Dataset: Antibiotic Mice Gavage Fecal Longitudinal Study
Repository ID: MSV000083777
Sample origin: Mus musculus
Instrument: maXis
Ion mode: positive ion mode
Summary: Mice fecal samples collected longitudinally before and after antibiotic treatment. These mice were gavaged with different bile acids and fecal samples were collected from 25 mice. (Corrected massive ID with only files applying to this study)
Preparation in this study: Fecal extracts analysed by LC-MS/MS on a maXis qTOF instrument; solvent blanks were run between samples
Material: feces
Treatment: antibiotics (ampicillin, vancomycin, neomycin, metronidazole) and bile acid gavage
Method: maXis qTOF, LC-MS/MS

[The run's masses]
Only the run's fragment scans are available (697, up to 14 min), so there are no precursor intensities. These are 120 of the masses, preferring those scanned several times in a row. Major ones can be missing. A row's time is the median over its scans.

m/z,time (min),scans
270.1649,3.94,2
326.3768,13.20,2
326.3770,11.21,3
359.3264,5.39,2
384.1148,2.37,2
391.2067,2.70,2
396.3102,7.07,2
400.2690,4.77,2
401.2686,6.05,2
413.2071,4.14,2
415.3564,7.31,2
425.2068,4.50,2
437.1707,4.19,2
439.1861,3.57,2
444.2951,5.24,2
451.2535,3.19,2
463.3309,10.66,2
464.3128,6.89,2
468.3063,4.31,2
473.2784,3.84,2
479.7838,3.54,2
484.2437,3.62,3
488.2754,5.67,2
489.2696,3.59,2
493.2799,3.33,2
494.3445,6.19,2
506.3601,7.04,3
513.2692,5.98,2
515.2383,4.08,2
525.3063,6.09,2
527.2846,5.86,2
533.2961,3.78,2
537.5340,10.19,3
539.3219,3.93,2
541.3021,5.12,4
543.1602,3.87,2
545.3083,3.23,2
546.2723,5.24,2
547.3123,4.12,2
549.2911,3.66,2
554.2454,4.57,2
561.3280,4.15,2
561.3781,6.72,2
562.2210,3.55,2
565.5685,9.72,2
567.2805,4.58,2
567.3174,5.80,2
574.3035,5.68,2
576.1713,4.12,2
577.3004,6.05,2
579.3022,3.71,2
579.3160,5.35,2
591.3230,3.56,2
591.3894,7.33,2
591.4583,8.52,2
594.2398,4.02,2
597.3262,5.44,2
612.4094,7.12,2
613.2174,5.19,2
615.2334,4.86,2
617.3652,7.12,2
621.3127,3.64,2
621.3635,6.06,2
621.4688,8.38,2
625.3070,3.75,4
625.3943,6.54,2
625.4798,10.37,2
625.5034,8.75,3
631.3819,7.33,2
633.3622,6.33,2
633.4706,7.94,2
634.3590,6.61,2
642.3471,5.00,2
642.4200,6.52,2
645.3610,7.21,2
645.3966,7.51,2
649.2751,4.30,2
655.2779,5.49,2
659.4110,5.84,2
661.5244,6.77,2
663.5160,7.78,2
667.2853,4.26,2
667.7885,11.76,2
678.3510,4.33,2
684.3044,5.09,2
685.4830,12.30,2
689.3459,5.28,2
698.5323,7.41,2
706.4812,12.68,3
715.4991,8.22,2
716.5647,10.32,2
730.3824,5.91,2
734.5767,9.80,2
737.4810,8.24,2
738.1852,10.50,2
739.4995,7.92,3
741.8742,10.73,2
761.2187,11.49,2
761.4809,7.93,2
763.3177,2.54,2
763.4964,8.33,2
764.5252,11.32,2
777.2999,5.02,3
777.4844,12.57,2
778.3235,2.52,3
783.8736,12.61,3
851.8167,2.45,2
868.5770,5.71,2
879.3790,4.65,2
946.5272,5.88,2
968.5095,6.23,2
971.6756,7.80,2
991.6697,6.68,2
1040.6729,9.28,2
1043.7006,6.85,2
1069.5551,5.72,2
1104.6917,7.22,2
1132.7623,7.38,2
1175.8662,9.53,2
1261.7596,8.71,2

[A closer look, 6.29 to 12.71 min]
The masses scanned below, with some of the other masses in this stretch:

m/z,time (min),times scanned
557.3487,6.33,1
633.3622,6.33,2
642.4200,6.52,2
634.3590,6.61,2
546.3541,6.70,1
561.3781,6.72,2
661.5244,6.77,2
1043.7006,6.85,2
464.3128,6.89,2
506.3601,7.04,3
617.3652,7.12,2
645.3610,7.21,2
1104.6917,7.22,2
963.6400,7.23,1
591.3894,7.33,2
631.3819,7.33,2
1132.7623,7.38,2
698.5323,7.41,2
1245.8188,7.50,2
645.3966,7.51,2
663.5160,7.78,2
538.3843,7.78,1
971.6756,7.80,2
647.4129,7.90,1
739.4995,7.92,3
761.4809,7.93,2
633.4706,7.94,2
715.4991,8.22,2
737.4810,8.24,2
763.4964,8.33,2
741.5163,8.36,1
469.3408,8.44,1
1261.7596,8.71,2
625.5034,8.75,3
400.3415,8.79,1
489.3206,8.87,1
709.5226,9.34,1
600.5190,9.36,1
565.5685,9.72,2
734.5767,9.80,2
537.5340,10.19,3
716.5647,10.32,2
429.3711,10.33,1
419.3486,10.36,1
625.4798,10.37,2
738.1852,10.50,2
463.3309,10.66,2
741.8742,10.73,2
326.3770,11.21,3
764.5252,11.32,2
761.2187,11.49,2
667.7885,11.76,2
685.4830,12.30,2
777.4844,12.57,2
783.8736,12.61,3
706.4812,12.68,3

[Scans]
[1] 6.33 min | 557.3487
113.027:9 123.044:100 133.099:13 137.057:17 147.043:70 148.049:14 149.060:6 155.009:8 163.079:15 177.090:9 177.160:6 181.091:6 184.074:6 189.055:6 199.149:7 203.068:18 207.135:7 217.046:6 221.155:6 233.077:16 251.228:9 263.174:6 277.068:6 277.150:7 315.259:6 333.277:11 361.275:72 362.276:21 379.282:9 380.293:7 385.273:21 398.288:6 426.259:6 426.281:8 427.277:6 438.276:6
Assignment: Ion formula probably C33H49O7+. A better scan would help confirm this. Confidence 0.76.
Assigned peaks: 385.273 C25H37O3+ (C8H12O4 lost) | 361.275 C23H37O3+ (C10H12O4 lost) | 199.149 C15H19+ | 189.055 C11H9O3+ | 177.090 C11H13O2+ | 149.060 C9H9O2+ | 147.043 C9H7O2+ | 123.044 C7H7O2+

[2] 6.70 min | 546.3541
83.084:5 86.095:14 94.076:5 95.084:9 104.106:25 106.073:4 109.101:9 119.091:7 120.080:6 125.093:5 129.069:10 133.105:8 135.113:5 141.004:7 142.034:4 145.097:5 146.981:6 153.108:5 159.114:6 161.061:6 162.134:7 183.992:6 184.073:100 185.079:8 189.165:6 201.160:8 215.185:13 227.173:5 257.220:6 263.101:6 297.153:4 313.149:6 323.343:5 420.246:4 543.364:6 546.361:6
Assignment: Likely formula C28H52NO7P ([M+H]+, ion C28H53NO7P+). Confidence 0.81. Likely class: Glycerophospholipids.
Assigned peaks: 546.361 C28H53NO7P+ (precursor) | 184.073 C5H15NO4P+ | 129.069 C10H9+ | 120.080 C8H10N+ | 109.101 C8H13+ | 104.106 C5H14NO+

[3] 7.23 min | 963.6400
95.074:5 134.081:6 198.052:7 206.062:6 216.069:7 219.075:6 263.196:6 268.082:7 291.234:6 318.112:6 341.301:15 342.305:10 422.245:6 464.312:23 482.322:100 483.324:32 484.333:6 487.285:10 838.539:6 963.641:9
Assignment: Ion formula probably C46H97N2O14P2+. Confidence 0.80.
Assigned peaks: 963.641 C46H97N2O14P2+ (precursor) | 464.312 C27H44O6+• | 422.245 C23H37NO4P+ | 318.112 C20H16NO3+ | 268.082 C12H14NO6+ | 263.196 C12H27N2O4+ | 219.075 C4H16N2O6P+ | 198.052 C5H13NO5P+ | 134.081 C5H12NO3+

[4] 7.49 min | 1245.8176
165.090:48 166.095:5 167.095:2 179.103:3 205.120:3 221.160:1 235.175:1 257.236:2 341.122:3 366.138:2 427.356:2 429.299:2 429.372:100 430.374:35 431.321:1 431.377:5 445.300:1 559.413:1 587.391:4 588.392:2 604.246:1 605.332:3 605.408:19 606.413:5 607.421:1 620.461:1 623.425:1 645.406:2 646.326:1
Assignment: Ion formula probably C70H117O18+. Another ion of the same compound would help confirm this.

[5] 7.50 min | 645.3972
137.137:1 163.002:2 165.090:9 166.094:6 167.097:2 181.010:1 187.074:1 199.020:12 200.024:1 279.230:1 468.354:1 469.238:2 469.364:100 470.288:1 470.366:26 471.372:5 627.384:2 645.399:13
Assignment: Ion formula probably C35H58NaO9+. A better scan would help confirm this. Confidence 0.78.
Assigned peaks: 645.399 C35H58NaO9+ (precursor) | 469.364 C29H50NaO3+ (C6H8O6 lost) | 165.090 C10H13O2+

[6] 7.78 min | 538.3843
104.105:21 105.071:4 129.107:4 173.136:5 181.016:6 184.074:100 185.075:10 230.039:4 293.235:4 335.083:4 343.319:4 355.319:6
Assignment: Probably LPC 19:0, C27H56NO7P, as [M+H]+. Confidence 0.75.
Assigned peaks: 184.074 C5H15NO4P+ | 105.071 C8H9+

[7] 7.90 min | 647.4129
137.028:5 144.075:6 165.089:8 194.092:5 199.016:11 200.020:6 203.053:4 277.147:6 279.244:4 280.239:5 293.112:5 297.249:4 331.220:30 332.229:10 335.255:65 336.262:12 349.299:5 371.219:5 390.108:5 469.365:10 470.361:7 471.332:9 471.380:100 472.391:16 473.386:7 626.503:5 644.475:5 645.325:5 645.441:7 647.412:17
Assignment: Ion formula probably C35H60NaO9+. Confidence 0.57.
Assigned peaks: 647.412 C35H60NaO9+ (precursor) | 472.391 C31H52O3+• | 471.380 C29H52NaO3+ (C6H8O6 lost) | 471.332 C26H47O7+ (C9H13NaO2 lost) | 469.365 C29H50NaO3+ (C6H10O6 lost) | 371.219 C21H32NaO4+ | 335.255 C19H36NaO3+ | 203.053 C6H12NaO6+ | 165.089 C8H14NaO2+

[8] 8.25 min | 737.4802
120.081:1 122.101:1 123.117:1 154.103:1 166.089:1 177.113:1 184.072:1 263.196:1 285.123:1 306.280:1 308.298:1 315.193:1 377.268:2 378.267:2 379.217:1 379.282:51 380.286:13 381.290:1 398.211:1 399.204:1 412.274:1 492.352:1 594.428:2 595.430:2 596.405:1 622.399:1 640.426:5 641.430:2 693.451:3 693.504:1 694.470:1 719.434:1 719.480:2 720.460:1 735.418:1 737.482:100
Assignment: Likely formula C40H66N4O7 ([M+Na]+, ion C40H66N4NaO7+). Confidence 0.87. Likely class: Polypeptides. Another ion of the same compound would help confirm this.

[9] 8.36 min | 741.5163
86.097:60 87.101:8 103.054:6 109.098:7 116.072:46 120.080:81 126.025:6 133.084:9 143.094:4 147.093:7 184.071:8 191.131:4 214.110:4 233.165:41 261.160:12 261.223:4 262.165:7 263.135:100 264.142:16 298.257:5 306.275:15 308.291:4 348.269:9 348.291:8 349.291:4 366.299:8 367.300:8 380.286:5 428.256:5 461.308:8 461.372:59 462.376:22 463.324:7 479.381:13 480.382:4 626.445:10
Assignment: Ion formula probably C42H69N4O7+. A better scan would help confirm this. Confidence 0.75.
Assigned peaks: 626.445 C41H58N2O3+• | 479.381 C23H51N4O6+ | 461.372 C28H49N2O3+ | 367.300 C26H39O+ | 348.269 C25H34N+ | 306.275 C15H36N3O3+ | 263.135 C9H19N4O5+ | 262.165 C12H24NO5+ | 261.160 C15H21N2O2+ | 233.165 C14H21N2O+ | 184.071 C7H10N3O3+ | 147.093 C9H11N2+ | 116.072 C5H10NO2+ | 103.054 C8H7+ | 86.097 C5H12N+

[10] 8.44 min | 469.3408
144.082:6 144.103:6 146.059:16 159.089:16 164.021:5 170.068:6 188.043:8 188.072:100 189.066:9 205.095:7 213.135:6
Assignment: Ion formula probably C29H45N2O3+. A better scan would help confirm this.

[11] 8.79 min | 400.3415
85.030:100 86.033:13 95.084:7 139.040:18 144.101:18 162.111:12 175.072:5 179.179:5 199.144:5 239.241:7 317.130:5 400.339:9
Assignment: Ion formula probably C23H46NO4+. Some main peaks are unassigned, so the spectrum may be mixed.

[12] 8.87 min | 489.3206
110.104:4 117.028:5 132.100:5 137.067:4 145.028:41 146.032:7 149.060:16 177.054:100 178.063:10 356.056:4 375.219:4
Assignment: Ion formula probably C29H45O6+. Confidence 0.72. Likely class: Cinnamic acids and derivatives.
Assigned peaks: 178.063 C10H10O3+• | 177.054 C10H9O3+ | 149.060 C9H9O2+ | 145.028 C9H5O2+

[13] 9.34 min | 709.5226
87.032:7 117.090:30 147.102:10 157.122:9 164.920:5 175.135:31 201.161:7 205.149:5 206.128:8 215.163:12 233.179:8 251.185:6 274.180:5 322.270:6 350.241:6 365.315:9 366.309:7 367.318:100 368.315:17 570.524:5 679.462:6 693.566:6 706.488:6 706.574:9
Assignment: Low-mass fragments fit 157.122 C9H17O2+, 147.102 C7H15O3+.

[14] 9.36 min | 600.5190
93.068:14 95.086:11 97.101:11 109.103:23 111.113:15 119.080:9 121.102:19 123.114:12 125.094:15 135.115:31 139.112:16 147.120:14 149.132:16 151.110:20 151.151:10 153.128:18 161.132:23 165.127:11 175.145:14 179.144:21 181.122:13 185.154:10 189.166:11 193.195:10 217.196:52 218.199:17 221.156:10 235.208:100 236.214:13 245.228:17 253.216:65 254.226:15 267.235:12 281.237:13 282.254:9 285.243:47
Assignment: Composition C35H70NO6+; not identified further. A better scan would help confirm this.

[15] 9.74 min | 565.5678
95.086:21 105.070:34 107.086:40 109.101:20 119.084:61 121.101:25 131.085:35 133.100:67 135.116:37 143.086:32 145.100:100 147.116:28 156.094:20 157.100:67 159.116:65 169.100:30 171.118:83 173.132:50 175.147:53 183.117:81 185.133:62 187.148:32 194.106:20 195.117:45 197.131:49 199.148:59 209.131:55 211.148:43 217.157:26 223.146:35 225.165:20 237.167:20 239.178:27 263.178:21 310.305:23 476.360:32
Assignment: Low-mass fragments fit 173.132 C13H17+, 143.086 C11H11+, 131.085 C10H11+, 121.101 C9H13+, 105.070 C8H9+, 95.086 C7H11+.

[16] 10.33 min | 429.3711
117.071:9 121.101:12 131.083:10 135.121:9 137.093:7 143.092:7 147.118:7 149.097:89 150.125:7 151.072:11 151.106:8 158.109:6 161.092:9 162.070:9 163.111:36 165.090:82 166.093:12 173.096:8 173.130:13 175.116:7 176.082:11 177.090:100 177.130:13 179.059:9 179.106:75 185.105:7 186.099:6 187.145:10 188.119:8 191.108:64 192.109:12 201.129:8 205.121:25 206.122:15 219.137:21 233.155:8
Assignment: Composition C29H49O2+; not identified further. A better scan would help confirm this.

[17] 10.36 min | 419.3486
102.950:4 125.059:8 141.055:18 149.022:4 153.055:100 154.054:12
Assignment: Low-mass fragments fit 153.055 C8H9O3+, 141.055 C7H9O3+.

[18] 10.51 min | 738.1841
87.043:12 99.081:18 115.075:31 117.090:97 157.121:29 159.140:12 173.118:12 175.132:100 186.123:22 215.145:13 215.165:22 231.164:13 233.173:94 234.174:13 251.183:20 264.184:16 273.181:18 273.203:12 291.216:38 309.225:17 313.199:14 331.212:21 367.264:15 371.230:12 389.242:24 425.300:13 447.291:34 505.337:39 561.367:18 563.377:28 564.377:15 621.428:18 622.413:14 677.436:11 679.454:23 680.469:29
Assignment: Low-mass fragments fit 115.075 C6H11O2+, 99.081 C6H11O+.

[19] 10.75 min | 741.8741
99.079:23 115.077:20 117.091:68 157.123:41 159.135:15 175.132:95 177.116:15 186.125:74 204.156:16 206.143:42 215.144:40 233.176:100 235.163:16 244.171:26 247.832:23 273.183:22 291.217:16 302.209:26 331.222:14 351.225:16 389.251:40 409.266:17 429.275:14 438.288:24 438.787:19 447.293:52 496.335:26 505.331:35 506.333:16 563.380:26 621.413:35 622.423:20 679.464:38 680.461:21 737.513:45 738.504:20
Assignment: Low-mass fragments fit 157.123 C9H17O2+, 117.091 C6H13O2+.

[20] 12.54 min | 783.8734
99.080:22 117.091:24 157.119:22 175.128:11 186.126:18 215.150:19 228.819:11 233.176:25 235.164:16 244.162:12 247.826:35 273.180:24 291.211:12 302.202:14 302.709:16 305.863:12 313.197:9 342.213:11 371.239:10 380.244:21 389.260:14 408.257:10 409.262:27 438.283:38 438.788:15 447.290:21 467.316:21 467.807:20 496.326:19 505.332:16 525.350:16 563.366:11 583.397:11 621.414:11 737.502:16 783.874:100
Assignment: Low-mass fragments fit 117.091 C6H13O2+, 99.080 C6H11O+.

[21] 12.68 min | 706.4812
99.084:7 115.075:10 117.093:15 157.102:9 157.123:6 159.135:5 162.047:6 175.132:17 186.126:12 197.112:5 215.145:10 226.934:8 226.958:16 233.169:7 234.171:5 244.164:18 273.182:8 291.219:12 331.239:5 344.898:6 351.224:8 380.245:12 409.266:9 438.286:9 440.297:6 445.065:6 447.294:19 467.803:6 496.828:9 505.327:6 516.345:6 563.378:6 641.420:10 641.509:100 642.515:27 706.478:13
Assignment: Low-mass fragments fit 157.123 C9H17O2+, 115.075 C6H11O2+.

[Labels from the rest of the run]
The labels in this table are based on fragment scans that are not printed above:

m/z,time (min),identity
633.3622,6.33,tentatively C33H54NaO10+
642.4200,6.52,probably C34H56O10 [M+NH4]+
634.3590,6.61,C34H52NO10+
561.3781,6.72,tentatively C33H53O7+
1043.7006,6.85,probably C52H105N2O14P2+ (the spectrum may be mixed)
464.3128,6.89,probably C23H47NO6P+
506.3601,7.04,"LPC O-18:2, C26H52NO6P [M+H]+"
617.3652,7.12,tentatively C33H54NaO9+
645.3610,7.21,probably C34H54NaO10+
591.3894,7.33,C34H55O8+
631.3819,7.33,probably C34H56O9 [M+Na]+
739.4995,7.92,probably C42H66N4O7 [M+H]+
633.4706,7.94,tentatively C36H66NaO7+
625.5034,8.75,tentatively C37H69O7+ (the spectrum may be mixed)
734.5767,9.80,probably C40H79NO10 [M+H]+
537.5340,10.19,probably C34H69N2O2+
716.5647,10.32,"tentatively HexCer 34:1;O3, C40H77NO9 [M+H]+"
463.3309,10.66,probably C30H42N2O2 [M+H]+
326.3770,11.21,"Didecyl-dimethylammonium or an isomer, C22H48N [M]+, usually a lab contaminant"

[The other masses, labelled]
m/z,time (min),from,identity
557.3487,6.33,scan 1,tentatively C33H49O7+
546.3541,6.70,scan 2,probably C28H52NO7P [M+H]+
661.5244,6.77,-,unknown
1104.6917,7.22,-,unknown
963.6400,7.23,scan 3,tentatively C46H97N2O14P2+
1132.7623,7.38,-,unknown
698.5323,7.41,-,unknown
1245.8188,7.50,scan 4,tentatively C70H117O18+
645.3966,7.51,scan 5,tentatively C35H58NaO9+
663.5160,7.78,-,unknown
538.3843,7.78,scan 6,"likely LPC 19:0, C27H56NO7P [M+H]+, often an added standard"
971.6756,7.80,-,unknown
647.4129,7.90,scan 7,tentatively C35H60NaO9+
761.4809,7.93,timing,probably [M+Na]+ of the molecule that gives 739.4995 (C42H66N4O7)
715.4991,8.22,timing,probably [M+H]+ of the molecule that gives 737.4810 (C40H66N4O7)
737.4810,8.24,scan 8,probably C40H66N4O7 [M+Na]+
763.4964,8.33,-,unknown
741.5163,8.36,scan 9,tentatively C42H69N4O7+
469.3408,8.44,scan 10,tentatively C29H45N2O3+
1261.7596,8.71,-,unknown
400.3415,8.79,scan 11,tentatively C23H46NO4+ (the spectrum may be mixed)
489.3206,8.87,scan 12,tentatively C29H45O6+
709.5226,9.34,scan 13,unknown
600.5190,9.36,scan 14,probably C35H70NO6+
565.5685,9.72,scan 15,unknown
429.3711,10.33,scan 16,probably C29H49O2+
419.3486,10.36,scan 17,unknown
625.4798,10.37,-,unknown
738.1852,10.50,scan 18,unknown
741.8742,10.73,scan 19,unknown
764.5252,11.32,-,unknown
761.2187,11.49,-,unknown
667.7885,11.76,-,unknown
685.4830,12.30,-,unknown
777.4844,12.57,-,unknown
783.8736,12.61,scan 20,unknown
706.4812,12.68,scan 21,unknown

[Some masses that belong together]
- At 7.92 min, 2 masses probably come from one molecule, C42H66N4O7: 739.4995 [M+H]+ and 761.4809 [M+Na]+.
- At 8.24 min, 2 masses probably come from one molecule, C40H66N4O7: 737.4810 [M+Na]+ and 715.4991 [M+H]+.